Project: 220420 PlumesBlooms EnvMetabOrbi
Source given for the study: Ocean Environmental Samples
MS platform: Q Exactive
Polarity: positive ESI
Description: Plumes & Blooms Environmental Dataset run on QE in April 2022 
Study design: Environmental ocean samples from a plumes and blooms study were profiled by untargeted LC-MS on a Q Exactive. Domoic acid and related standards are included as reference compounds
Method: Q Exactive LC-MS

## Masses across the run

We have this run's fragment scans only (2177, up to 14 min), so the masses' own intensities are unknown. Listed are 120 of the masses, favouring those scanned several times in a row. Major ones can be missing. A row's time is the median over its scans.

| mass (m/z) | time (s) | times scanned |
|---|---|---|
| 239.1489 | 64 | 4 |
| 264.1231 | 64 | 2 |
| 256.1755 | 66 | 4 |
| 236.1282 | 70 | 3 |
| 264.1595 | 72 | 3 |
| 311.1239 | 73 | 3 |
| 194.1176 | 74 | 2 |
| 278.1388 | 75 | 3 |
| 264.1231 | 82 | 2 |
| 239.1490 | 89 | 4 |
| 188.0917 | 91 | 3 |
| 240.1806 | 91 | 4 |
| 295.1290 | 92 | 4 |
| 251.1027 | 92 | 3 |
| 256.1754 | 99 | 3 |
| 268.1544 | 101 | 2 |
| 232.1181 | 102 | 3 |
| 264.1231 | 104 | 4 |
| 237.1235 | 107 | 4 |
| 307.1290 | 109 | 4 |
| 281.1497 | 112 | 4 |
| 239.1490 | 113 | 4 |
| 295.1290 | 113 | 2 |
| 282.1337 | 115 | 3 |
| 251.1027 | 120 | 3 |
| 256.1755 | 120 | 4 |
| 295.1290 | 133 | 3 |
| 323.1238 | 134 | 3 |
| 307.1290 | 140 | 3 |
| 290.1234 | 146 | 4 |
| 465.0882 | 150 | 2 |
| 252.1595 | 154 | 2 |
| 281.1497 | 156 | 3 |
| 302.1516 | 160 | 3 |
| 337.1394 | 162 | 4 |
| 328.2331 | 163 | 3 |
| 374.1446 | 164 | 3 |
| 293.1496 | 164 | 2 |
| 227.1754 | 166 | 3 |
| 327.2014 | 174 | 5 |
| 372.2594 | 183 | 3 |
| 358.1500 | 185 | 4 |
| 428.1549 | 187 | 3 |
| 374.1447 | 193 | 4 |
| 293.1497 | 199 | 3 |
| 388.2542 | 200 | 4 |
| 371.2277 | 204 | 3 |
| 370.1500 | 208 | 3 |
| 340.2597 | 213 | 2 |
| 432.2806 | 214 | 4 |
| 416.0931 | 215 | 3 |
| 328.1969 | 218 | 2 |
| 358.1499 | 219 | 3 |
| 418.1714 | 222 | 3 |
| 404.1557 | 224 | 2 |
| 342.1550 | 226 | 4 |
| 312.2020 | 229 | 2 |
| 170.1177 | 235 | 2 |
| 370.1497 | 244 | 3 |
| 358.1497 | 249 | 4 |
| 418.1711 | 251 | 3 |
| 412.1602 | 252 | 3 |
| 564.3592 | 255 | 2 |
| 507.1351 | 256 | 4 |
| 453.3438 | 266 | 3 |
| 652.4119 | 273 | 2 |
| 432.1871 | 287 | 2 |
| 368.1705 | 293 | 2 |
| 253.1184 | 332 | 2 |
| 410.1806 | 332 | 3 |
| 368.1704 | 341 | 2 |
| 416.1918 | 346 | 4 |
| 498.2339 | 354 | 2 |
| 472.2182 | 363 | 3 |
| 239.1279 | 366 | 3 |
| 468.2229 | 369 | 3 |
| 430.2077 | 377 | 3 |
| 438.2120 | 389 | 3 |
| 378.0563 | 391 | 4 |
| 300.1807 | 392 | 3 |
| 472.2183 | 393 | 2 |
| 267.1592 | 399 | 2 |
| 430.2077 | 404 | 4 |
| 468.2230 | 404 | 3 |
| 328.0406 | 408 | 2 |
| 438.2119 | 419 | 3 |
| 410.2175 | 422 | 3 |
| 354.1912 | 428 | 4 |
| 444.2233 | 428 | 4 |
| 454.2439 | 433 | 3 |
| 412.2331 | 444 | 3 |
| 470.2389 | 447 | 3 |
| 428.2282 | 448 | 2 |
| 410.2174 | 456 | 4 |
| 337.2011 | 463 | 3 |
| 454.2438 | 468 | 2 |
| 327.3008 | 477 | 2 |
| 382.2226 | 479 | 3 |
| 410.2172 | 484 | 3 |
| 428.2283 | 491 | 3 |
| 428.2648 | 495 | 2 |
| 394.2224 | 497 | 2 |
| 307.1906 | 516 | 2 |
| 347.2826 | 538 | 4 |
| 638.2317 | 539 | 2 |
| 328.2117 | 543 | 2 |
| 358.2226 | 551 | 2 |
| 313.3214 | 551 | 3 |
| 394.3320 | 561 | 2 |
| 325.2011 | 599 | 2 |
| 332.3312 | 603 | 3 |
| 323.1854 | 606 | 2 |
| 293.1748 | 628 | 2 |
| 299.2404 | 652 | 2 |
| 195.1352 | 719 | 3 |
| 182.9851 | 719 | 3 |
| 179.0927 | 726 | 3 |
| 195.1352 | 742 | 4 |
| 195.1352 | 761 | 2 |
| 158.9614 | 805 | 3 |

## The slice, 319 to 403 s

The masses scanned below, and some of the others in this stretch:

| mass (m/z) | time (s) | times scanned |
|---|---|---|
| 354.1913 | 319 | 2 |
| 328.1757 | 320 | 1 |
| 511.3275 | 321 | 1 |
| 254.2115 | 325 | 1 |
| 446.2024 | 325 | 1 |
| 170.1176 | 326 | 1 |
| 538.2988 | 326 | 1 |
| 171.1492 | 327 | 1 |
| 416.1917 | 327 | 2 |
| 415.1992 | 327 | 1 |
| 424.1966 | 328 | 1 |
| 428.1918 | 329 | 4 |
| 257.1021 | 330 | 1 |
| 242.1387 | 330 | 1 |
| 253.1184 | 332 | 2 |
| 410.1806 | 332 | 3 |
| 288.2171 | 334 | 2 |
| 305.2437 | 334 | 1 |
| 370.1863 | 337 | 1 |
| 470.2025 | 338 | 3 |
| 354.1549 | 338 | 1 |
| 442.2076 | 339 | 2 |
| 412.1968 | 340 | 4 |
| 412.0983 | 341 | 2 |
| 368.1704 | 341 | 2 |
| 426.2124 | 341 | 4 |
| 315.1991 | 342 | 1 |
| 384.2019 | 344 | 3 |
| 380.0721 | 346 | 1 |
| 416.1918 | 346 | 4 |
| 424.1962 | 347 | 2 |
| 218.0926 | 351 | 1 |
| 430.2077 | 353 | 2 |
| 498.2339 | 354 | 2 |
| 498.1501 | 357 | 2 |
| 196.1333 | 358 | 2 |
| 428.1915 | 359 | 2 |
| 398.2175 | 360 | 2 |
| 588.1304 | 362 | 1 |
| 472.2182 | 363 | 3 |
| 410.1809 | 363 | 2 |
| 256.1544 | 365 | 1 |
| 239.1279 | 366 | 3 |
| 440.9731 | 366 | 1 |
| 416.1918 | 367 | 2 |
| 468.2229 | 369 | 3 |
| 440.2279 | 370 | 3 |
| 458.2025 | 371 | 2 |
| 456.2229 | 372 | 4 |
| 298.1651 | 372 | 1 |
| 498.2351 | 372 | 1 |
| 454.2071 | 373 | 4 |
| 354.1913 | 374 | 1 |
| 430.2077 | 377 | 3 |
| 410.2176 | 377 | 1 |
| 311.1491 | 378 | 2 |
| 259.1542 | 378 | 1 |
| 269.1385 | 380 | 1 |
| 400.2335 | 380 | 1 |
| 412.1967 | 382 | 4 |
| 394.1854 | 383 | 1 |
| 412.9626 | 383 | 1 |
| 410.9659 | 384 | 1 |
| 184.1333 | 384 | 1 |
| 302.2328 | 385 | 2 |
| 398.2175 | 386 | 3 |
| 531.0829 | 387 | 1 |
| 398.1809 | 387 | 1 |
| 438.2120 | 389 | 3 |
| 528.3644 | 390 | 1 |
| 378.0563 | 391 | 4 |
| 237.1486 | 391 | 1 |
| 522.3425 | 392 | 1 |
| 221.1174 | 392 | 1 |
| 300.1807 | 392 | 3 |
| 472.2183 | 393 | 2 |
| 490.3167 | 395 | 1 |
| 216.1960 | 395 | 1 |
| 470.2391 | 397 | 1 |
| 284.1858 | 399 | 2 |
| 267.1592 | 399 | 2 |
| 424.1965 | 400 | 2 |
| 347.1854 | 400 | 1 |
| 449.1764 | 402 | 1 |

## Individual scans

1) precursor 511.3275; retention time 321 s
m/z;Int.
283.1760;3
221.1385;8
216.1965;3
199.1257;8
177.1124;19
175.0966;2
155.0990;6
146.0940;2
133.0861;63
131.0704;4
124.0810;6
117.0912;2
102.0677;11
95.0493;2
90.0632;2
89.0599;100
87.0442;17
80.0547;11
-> Fragments with one fitting formula: 133.0861 C6H13O3+, 89.0599 C4H9O2+, 87.0442 C4H7O2+. Ranked ion formulas (unconfirmed): C28H47O8+ 0.28. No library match.

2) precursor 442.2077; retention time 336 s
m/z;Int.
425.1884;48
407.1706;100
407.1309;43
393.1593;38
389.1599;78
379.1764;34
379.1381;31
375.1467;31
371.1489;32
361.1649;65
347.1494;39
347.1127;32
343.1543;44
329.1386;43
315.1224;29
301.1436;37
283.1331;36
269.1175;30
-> Ion C21H32NO9+, likely [M+NH4]+ of C21H28O9; structure open. Estimated probability 0.97.
Annotated peaks: 283.1331: C18H19O3+; 301.1436: C18H21O4+; 315.1224: C18H19O5+; 329.1386: C19H21O5+; 343.1543: C20H23O5+; 347.1127: C18H19O7+; 347.1494: C19H23O6+; 361.1649: C20H25O6+; 371.1489: C21H23O6+; 379.1381: C19H23O8+; 379.1764: C20H27O7+ (CH5NO2 lost); 389.1599: C21H25O7+ (2 H2O + NH3 lost); 407.1706: C21H27O8+ (H2O + NH3 lost)

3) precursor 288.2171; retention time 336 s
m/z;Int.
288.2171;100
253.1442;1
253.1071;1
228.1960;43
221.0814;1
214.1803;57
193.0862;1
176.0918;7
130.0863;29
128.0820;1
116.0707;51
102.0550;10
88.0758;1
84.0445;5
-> Composition C15H30NO4+; not identified further. Estimated probability 1.00.
Annotated peaks: 84.0445: C4H6NO+; 102.0550: C4H8NO2+ (C11H22O2 lost); 116.0707: C5H10NO2+ (C10H20O2 lost); 130.0863: C6H12NO2+ (C9H18O2 lost); 176.0918: C7H14NO4+ (C8H16 lost); 214.1803: C12H24NO2+ (C3H6O2 lost); 228.1960: C13H26NO2+ (C2H4O2 lost); 288.2171: C15H30NO4+ precursor

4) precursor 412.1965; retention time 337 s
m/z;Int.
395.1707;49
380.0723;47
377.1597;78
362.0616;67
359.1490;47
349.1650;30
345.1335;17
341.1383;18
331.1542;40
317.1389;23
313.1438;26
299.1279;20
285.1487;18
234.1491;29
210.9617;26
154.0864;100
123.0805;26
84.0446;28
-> Composition C20H30NO8+; not identified further. Estimated probability 1.00.
Annotated peaks: 123.0805: C8H11O+; 154.0864: C8H12NO2+; 234.1491: C14H20NO2+ (C6H10O6 lost); 285.1487: C18H21O3+; 299.1279: C18H19O4+; 313.1438: C19H21O4+; 317.1389: C18H21O5+; 331.1542: C19H23O5+; 341.1383: C20H21O5+; 345.1335: C19H21O6+; 349.1650: C19H25O6+ (CH5NO2 lost); 359.1490: C20H23O6+ (2 H2O + NH3 lost); 377.1597: C20H25O7+ (H2O + NH3 lost); 395.1707: C20H27O8+ (NH3 lost)

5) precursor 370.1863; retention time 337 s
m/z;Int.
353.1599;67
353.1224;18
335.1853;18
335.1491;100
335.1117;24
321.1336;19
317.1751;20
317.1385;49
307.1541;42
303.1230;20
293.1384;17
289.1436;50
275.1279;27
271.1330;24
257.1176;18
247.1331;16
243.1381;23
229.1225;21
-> Ion C18H28NO7+, likely [M+NH4]+ of C18H24O7; structure open. Estimated probability 0.97.
Annotated peaks: 229.1225: C15H17O2+; 243.1381: C16H19O2+; 247.1331: C15H19O3+ (C3H9NO4 lost); 257.1176: C16H17O3+; 271.1330: C17H19O3+; 275.1279: C16H19O4+; 289.1436: C17H21O4+; 293.1384: C16H21O5+ (C2H7NO2 lost); 303.1230: C17H19O5+; 307.1541: C17H23O5+ (CH5NO2 lost); 317.1385: C18H21O5+ (2 H2O + NH3 lost); 321.1336: C17H21O6+; 335.1491: C18H23O6+ (H2O + NH3 lost); 353.1599: C18H25O7+ (NH3 lost)

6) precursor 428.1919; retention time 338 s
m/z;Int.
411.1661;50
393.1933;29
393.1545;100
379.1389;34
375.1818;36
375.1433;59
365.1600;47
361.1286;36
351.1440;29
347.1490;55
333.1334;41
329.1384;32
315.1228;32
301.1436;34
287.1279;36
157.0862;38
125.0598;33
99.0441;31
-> Composition C20H30NO9+; not identified further. Estimated probability 1.00.
Annotated peaks: 99.0441: C5H7O2+; 125.0598: C7H9O2+; 157.0862: C8H13O3+; 287.1279: C17H19O4+; 301.1436: C18H21O4+; 315.1228: C18H19O5+; 329.1384: C19H21O5+; 333.1334: C18H21O6+; 347.1490: C19H23O6+; 351.1440: C18H23O7+ (C2H7NO2 lost); 361.1286: C19H21O7+; 365.1600: C19H25O7+ (CH5NO2 lost); 375.1433: C20H23O7+ (2 H2O + NH3 lost); 379.1389: C19H23O8+; 393.1545: C20H25O8+ (H2O + NH3 lost); 411.1661: C20H27O9+ (NH3 lost)

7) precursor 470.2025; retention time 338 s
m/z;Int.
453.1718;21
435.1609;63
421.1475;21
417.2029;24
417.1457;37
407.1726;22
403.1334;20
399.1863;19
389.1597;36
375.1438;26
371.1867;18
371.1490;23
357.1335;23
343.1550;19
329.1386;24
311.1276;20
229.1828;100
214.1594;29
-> Composition C22H32NO10+; not identified further. Estimated probability 0.97.
Annotated peaks: 214.1594: C15H20N+; 229.1828: C16H23N+•; 311.1276: C19H19O4+; 329.1386: C19H21O5+; 343.1550: C20H23O5+; 357.1335: C20H21O6+; 371.1490: C21H23O6+; 375.1438: C20H23O7+; 389.1597: C21H25O7+

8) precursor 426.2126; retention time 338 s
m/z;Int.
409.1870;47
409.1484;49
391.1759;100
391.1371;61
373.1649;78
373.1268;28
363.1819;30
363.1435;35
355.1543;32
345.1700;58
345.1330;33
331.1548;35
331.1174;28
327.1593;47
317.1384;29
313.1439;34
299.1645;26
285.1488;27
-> Ion C21H32NO8+, likely [M+NH4]+ of C21H28O8; structure open. Estimated probability 0.97.
Annotated peaks: 285.1488: C18H21O3+; 299.1645: C19H23O3+; 313.1439: C19H21O4+; 317.1384: C18H21O5+; 327.1593: C20H23O4+; 331.1174: C18H19O6+; 331.1548: C19H23O5+; 345.1330: C19H21O6+; 345.1700: C20H25O5+; 355.1543: C21H23O5+; 363.1435: C19H23O7+; 373.1649: C21H25O6+ (2 H2O + NH3 lost); 391.1759: C21H27O7+ (H2O + NH3 lost); 409.1870: C21H29O8+ (NH3 lost)

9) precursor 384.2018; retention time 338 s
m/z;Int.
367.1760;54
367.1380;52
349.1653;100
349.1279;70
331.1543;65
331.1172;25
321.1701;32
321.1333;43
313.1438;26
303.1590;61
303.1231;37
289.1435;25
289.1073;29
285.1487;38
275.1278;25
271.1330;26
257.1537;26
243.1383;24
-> Ion C19H30NO7+, likely [M+NH4]+ of C19H26O7; structure open. Estimated probability 1.00.
Annotated peaks: 243.1383: C16H19O2+; 257.1537: C17H21O2+; 271.1330: C17H19O3+; 275.1278: C16H19O4+; 285.1487: C18H21O3+; 289.1073: C16H17O5+; 289.1435: C17H21O4+; 303.1231: C17H19O5+; 303.1590: C18H23O4+; 313.1438: C19H21O4+; 321.1333: C17H21O6+; 321.1701: C18H25O5+ (CH5NO2 lost); 331.1543: C19H23O5+ (2 H2O + NH3 lost); 349.1653: C19H25O6+ (H2O + NH3 lost); 367.1760: C19H27O7+ (NH3 lost)

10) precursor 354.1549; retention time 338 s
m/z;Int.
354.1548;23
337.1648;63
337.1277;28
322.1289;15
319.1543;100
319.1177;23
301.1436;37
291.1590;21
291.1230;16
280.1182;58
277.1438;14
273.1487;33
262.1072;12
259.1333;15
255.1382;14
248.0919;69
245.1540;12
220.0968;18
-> Composition C17H24NO7+; not identified further. Estimated probability 0.95.
Annotated peaks: 220.0968: C12H14NO3+ (C5H10O4 lost); 245.1540: C16H21O2+ (CH3NO5 lost); 248.0919: C13H14NO4+ (C4H10O3 lost); 259.1333: C16H19O3+ (CH5NO4 lost); 262.1072: C14H16NO4+ (C3H8O3 lost); 277.1438: C16H21O4+ (CH3NO3 lost); 280.1182: C14H18NO5+ (C3H6O2 lost); 291.1230: C16H19O5+ (CH5NO2 lost); 319.1177: C17H19O6+ (H2O + NH3 lost); 322.1289: C16H20NO6+ (CH4O lost); 337.1277: C17H21O7+ (NH3 lost); 354.1548: C17H24NO7+ precursor

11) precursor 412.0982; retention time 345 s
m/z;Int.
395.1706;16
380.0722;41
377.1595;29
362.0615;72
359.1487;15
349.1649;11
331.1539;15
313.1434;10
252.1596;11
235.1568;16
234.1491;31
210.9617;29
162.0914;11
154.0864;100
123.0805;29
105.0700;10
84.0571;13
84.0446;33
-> Neutral losses: CH4O to 380.0722. Fragments with one fitting formula: 154.0864 C8H12NO2+, 123.0805 C8H11O+, 105.0700 C8H9+, 84.0446 C4H6NO+. Ranked ion formulas (unconfirmed): C19H23ClNO5S+ 0.16. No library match.

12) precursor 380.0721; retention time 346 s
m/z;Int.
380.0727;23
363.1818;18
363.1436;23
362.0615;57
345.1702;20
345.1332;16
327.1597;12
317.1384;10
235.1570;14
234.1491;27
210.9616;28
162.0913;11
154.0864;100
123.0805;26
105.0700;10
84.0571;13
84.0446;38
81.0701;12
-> Neutral losses: H2O to 362.0615. Fragments with one fitting formula: 154.0864 C8H12NO2+, 123.0805 C8H11O+, 105.0700 C8H9+, 84.0446 C4H6NO+, 81.0701 C6H9+. Ranked ion formulas (unconfirmed): C18H19ClNO4S+ 0.19. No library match.

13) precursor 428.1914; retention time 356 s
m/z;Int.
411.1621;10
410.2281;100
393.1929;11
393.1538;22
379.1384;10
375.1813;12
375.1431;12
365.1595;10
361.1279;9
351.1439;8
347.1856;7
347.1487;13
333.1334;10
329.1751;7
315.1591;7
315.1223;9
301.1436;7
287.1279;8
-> Ion C20H30NO9+, likely [M+NH4]+ of C20H26O9; structure open. Some main peaks are unassigned, so the spectrum may be mixed.

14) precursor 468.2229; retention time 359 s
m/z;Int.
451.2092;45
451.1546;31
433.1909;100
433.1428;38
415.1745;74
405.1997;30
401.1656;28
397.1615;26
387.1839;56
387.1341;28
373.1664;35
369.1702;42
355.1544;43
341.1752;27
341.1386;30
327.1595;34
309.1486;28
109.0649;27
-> Composition C23H34NO9+; not identified further. Estimated probability 0.99.
Annotated peaks: 109.0649: C7H9O+; 309.1486: C20H21O3+; 327.1595: C20H23O4+; 341.1386: C20H21O5+; 341.1752: C21H25O4+; 355.1544: C21H23O5+; 369.1702: C22H25O5+; 405.1997: C18H31NO9+•; 415.1745: C23H27O7+ (2 H2O + NH3 lost)

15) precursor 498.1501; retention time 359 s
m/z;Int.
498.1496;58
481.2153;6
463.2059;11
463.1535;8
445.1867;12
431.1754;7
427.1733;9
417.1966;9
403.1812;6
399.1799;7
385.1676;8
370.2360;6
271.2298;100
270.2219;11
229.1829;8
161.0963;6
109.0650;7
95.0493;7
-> Fragments with one fitting formula: 109.0650 C7H9O+, 95.0493 C6H7O+. No formula scored well. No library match.

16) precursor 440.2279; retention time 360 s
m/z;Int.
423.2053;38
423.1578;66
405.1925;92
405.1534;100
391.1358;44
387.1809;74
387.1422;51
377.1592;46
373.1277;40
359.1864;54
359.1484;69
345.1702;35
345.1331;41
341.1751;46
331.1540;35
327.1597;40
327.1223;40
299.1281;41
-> Composition C22H34NO8+; not identified further. Estimated probability 0.99.
Annotated peaks: 327.1223: C19H19O5+; 327.1597: C20H23O4+; 331.1540: C19H23O5+; 341.1751: C21H25O4+; 345.1331: C19H21O6+; 345.1702: C20H25O5+; 359.1484: C20H23O6+; 359.1864: C21H27O5+; 377.1592: C20H25O7+; 387.1809: C22H27O6+ (2 H2O + NH3 lost)

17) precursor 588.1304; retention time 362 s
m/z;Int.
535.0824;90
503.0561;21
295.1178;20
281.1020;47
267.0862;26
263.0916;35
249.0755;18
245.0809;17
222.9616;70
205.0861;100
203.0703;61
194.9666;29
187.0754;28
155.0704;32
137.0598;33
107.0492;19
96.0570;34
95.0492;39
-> Fragments with one fitting formula: 155.0704 C8H11O3+, 137.0598 C8H9O2+, 107.0492 C7H7O+, 95.0492 C6H7O+. Ranked ion formulas (unconfirmed): C18H32NNaO17P+ 0.11. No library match.

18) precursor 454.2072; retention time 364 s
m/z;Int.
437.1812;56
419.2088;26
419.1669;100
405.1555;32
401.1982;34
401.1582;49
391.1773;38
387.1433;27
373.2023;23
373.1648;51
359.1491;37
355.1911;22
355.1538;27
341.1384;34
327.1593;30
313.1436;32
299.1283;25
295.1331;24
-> Ion C22H32NO9+, likely [M+NH4]+ of C22H28O9; structure open. Estimated probability 0.91.
Annotated peaks: 295.1331: C19H19O3+; 313.1436: C19H21O4+; 327.1593: C20H23O4+; 341.1384: C20H21O5+; 355.1538: C21H23O5+; 359.1491: C20H23O6+; 373.1648: C21H25O6+; 387.1433: C21H23O7+; 405.1555: C21H25O8+; 437.1812: C22H29O9+ (NH3 lost)

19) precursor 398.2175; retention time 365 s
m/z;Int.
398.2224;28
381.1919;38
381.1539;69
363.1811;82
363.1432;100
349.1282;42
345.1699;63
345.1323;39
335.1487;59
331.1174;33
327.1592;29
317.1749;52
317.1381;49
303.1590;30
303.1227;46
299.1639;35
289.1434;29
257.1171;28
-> Ion C20H32NO7+, likely [M+NH4]+ of C20H28O7; structure open. Estimated probability 0.99.
Annotated peaks: 289.1434: C17H21O4+; 299.1639: C19H23O3+; 303.1227: C17H19O5+; 303.1590: C18H23O4+; 317.1381: C18H21O5+; 317.1749: C19H25O4+; 327.1592: C20H23O4+; 335.1487: C18H23O6+; 345.1699: C20H25O5+ (2 H2O + NH3 lost); 363.1811: C20H27O6+ (H2O + NH3 lost); 381.1919: C20H29O7+ (NH3 lost); 398.2224: C20H32NO7+ precursor

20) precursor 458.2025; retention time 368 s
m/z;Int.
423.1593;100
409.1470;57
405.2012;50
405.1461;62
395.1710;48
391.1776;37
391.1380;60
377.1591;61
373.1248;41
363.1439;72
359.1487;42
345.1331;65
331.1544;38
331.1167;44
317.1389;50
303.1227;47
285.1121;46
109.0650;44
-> Ion C21H32NO10+, likely [M+NH4]+ of C21H28O10; structure open. Estimated probability 0.96.
Annotated peaks: 109.0650: C7H9O+; 317.1389: C18H21O5+; 331.1544: C19H23O5+; 345.1331: C19H21O6+; 359.1487: C20H23O6+; 363.1439: C19H23O7+; 377.1591: C20H25O7+; 391.1380: C20H23O8+; 395.1710: C20H27O8+ (CH5NO2 lost)

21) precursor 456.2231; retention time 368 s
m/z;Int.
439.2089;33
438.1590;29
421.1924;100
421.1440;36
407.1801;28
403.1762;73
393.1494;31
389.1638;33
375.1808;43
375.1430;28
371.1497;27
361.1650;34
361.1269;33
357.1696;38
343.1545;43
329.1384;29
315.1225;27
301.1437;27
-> Composition C22H34NO9+; not identified further. Estimated probability 1.00.
Annotated peaks: 329.1384: C19H21O5+; 343.1545: C20H23O5+; 357.1696: C21H25O5+; 361.1650: C20H25O6+; 371.1497: C21H23O6+; 375.1808: C21H27O6+; 403.1762: C22H27O7+ (2 H2O + NH3 lost)

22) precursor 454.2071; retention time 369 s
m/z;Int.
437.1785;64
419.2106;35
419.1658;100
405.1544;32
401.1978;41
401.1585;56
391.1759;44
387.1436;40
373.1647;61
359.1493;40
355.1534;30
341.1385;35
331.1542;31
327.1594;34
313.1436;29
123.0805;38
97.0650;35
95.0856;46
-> Ion C22H32NO9+, likely [M+NH4]+ of C22H28O9; structure open. Estimated probability 0.88. Class: Prenol lipids.
Annotated peaks: 95.0856: C7H11+; 97.0650: C6H9O+; 123.0805: C8H11O+; 313.1436: C19H21O4+; 327.1594: C20H23O4+; 331.1542: C19H23O5+ (C3H9NO4 lost); 341.1385: C20H21O5+; 355.1534: C21H23O5+; 359.1493: C20H23O6+; 373.1647: C21H25O6+; 387.1436: C21H23O7+; 391.1759: C21H27O7+ (CH5NO2 lost); 405.1544: C21H25O8+

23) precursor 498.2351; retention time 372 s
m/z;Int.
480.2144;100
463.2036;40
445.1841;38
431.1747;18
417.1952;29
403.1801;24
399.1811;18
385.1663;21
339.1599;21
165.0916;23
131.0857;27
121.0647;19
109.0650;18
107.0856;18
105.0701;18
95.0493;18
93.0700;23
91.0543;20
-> Ion C24H36NO10+, likely [M+NH4]+ of C24H32O10; structure open. Estimated probability 0.84.
Annotated peaks: 91.0543: C7H7+; 93.0700: C7H9+; 95.0493: C6H7O+; 105.0701: C8H9+; 107.0856: C8H11+; 109.0650: C7H9O+; 121.0647: C8H9O+; 131.0857: C10H11+; 165.0916: C10H13O2+; 339.1599: C21H23O4+; 399.1811: C23H27O6+

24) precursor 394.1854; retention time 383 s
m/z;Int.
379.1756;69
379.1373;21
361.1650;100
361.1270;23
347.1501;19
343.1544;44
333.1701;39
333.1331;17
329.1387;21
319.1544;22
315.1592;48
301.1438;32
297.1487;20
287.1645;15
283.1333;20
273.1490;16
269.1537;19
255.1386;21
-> Best ion formula, uncertain: C20H28NO7+. Estimated probability 0.80.
Annotated peaks: 255.1386: C17H19O2+ (C3H9NO5 lost); 269.1537: C18H21O2+ (C2H7NO5 lost); 273.1490: C17H21O3+ (C3H7NO4 lost); 283.1333: C18H19O3+; 287.1645: C18H23O3+ (C2H5NO4 lost); 297.1487: C19H21O3+; 301.1438: C18H21O4+ (C2H7NO3 lost); 315.1592: C19H23O4+ (CH5NO3 lost); 319.1544: C18H23O5+ (C2H5NO2 lost); 329.1387: C19H21O5+; 333.1331: C18H21O6+ (C2H7NO lost); 333.1701: C19H25O5+ (CH3NO2 lost); 347.1501: C19H23O6+ (CH5NO lost)

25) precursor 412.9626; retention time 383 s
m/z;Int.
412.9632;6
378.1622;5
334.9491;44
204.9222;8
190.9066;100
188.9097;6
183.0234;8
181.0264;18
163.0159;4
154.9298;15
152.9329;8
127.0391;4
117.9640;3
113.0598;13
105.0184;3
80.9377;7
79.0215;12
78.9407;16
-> Likely inorganic or metal-containing ion. Estimated probability 0.80.

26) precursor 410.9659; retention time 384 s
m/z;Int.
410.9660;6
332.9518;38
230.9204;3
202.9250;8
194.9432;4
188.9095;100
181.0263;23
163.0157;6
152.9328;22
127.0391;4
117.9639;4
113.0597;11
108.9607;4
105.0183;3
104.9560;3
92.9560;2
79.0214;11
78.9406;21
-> Likely inorganic or metal-containing ion. Estimated probability 0.80.

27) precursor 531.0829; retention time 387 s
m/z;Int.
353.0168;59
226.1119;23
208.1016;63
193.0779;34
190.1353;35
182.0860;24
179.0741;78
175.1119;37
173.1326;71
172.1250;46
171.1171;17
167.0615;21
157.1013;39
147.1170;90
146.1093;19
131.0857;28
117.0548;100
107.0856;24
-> Fragments with one fitting formula: 173.1326 C13H17+, 171.1171 C13H15+, 157.1013 C12H13+, 147.1170 C11H15+, 131.0857 C10H11+, 117.0548 C5H9O3+, 107.0856 C8H11+. No formula scored well. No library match.

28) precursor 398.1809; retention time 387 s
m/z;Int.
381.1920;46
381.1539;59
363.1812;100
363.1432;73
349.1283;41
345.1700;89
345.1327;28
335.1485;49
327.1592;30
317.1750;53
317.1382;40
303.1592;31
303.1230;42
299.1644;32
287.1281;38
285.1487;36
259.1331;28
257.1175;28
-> Ion C19H28NO8+, likely [M+NH4]+ of C19H24O8; structure open. Estimated probability 0.97.
Annotated peaks: 257.1175: C16H17O3+; 259.1331: C16H19O3+ (C3H9NO5 lost); 285.1487: C18H21O3+; 287.1281: C17H19O4+; 303.1230: C17H19O5+; 303.1592: C18H23O4+ (CH5NO4 lost); 317.1382: C18H21O5+; 335.1485: C18H23O6+ (CH5NO2 lost); 345.1327: C19H21O6+ (2 H2O + NH3 lost); 349.1283: C18H21O7+; 363.1432: C19H23O7+ (H2O + NH3 lost); 381.1539: C19H25O8+ (NH3 lost)

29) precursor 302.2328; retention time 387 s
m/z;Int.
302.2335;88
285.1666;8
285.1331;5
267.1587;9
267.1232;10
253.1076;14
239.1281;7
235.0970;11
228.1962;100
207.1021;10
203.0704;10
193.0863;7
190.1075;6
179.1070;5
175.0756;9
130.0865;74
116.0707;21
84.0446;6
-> Ion C16H32NO4+, likely [M+H]+ of C16H31NO4; structure open. Estimated probability 0.77.
Annotated peaks: 84.0446: C4H6NO+; 116.0707: C5H10NO2+ (C11H22O2 lost); 130.0865: C6H12NO2+ (C10H20O2 lost); 190.1075: C8H16NO4+ (C8H16 lost); 228.1962: C13H26NO2+ (C3H6O2 lost); 302.2335: C16H32NO4+ precursor

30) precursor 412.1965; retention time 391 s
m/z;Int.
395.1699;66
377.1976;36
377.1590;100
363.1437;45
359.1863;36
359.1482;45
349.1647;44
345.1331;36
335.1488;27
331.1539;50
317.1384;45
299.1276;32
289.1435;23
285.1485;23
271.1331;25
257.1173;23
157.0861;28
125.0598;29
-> Ion C20H30NO8+, likely [M+NH4]+ of C20H26O8; structure open. Estimated probability 0.95.
Annotated peaks: 125.0598: C7H9O2+; 157.0861: C8H13O3+; 271.1331: C17H19O3+; 285.1485: C18H21O3+; 289.1435: C17H21O4+ (C3H9NO4 lost); 299.1276: C18H19O4+; 317.1384: C18H21O5+; 331.1539: C19H23O5+; 335.1488: C18H23O6+ (C2H7NO2 lost); 345.1331: C19H21O6+; 349.1647: C19H25O6+ (CH5NO2 lost); 359.1482: C20H23O6+ (2 H2O + NH3 lost); 363.1437: C19H23O7+; 377.1590: C20H25O7+ (H2O + NH3 lost); 395.1699: C20H27O8+ (NH3 lost)

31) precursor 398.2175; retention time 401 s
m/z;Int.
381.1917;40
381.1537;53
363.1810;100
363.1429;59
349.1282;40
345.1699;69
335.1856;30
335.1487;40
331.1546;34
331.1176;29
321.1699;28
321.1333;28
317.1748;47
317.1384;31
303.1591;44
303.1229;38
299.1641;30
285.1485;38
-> Ion C20H32NO7+, likely [M+NH4]+ of C20H28O7; structure open. Estimated probability 0.98.
Annotated peaks: 285.1485: C18H21O3+; 299.1641: C19H23O3+; 303.1229: C17H19O5+; 303.1591: C18H23O4+; 317.1384: C18H21O5+; 317.1748: C19H25O4+; 321.1333: C17H21O6+; 321.1699: C18H25O5+ (C2H7NO2 lost); 331.1546: C19H23O5+; 335.1487: C18H23O6+; 335.1856: C19H27O5+ (CH5NO2 lost); 345.1699: C20H25O5+ (2 H2O + NH3 lost); 363.1810: C20H27O6+ (H2O + NH3 lost); 381.1917: C20H29O7+ (NH3 lost)

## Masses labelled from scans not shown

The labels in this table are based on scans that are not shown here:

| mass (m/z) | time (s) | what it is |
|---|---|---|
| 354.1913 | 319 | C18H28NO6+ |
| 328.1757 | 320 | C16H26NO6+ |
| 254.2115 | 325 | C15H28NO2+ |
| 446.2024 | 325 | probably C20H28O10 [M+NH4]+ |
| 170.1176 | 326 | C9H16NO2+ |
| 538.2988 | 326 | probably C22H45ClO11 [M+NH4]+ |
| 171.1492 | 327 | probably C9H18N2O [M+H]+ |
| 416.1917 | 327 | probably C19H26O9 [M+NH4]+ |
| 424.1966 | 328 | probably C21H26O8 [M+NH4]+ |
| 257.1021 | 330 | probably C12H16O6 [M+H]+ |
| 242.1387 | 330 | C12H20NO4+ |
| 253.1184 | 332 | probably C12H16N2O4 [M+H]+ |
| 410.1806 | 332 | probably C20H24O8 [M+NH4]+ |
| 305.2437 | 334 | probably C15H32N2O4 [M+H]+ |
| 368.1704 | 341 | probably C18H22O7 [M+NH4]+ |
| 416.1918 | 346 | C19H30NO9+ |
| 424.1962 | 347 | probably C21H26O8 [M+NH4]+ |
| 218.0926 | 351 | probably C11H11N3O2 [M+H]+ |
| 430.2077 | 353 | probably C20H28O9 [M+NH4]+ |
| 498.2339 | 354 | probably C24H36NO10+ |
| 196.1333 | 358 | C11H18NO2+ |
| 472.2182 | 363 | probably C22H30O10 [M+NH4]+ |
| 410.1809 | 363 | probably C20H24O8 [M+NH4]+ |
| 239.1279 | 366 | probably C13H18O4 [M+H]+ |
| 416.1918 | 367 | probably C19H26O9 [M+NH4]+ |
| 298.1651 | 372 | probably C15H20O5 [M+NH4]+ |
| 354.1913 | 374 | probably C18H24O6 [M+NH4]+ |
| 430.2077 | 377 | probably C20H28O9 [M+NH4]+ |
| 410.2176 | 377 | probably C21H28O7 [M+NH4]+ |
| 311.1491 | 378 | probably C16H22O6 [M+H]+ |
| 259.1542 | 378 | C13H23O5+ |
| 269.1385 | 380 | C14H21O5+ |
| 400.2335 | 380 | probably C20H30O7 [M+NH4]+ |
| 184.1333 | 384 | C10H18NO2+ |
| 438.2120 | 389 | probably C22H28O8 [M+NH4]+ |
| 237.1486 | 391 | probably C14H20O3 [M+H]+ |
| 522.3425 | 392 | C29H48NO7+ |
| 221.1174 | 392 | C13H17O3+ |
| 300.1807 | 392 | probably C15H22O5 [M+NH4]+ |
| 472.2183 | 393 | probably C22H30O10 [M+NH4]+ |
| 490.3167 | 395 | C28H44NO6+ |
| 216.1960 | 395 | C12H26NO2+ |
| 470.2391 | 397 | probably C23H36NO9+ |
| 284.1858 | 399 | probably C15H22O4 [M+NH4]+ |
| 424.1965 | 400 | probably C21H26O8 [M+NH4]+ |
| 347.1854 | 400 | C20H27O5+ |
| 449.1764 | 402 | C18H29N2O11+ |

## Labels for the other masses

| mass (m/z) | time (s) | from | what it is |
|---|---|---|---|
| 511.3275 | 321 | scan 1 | unassigned |
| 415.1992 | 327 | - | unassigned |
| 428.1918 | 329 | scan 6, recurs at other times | C20H30NO9+ (perhaps background, or a peak's tail) |
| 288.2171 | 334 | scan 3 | C15H30NO4+ |
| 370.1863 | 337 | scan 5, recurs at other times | probably C18H24O7 [M+NH4]+ (perhaps background, or a peak's tail) |
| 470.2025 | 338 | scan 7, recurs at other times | C22H32NO10+ (perhaps background, or a peak's tail) |
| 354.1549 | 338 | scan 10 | C17H24NO7+ |
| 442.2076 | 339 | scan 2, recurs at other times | probably C21H28O9 [M+NH4]+ (perhaps background, or a peak's tail) |
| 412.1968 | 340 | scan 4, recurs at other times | C20H30NO8+ (perhaps background, or a peak's tail) |
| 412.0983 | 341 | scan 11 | unassigned |
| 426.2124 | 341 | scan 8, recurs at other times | probably C21H28O8 [M+NH4]+ (perhaps background, or a peak's tail) |
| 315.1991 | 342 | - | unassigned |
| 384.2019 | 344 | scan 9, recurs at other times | probably C19H26O7 [M+NH4]+ (perhaps background, or a peak's tail) |
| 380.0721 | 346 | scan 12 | unassigned |
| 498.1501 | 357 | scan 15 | unassigned |
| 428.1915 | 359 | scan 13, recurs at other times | probably C20H26O9 [M+NH4]+ (the spectrum may be mixed) (perhaps background, or a peak's tail) |
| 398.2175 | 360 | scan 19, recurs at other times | probably C20H28O7 [M+NH4]+ (perhaps background, or a peak's tail) |
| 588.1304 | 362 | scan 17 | unassigned |
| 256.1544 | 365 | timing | probably [M+NH4]+ of the molecule that gives 239.1279 (C13H18O4) |
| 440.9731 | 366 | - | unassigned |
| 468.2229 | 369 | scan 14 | C23H34NO9+ |
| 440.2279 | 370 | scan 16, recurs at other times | C22H34NO8+ (perhaps background, or a peak's tail) |
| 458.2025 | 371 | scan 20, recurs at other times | probably C21H28O10 [M+NH4]+ (perhaps background, or a peak's tail) |
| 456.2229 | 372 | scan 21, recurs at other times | C22H34NO9+ (perhaps background, or a peak's tail) |
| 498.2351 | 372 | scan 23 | probably C24H32O10 [M+NH4]+ |
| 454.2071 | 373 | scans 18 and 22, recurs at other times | probably C22H28O9 [M+NH4]+ (perhaps background, or a peak's tail) |
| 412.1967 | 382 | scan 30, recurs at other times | probably C20H26O8 [M+NH4]+ (perhaps background, or a peak's tail) |
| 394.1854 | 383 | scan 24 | tentatively C20H28NO7+ |
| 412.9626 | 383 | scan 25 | probably an inorganic or metal-containing ion |
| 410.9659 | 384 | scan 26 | probably an inorganic or metal-containing ion |
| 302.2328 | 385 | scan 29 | probably C16H31NO4 [M+H]+ |
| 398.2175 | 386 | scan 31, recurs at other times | probably C20H28O7 [M+NH4]+ (perhaps background, or a peak's tail) |
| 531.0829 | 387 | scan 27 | unassigned |
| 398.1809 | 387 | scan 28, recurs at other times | probably C19H24O8 [M+NH4]+ (perhaps background, or a peak's tail) |
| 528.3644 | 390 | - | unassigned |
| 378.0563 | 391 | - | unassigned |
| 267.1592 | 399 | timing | probably [M+H]+ of the molecule that gives 284.1858 (C15H22O4) |

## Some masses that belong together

- At 366 s, 2 masses probably come from one molecule, C13H18O4: 239.1279 [M+H]+ and 256.1544 [M+NH4]+.
- At 399 s, 2 masses probably come from one molecule, C15H22O4: 284.1858 [M+NH4]+ and 267.1592 [M+H]+.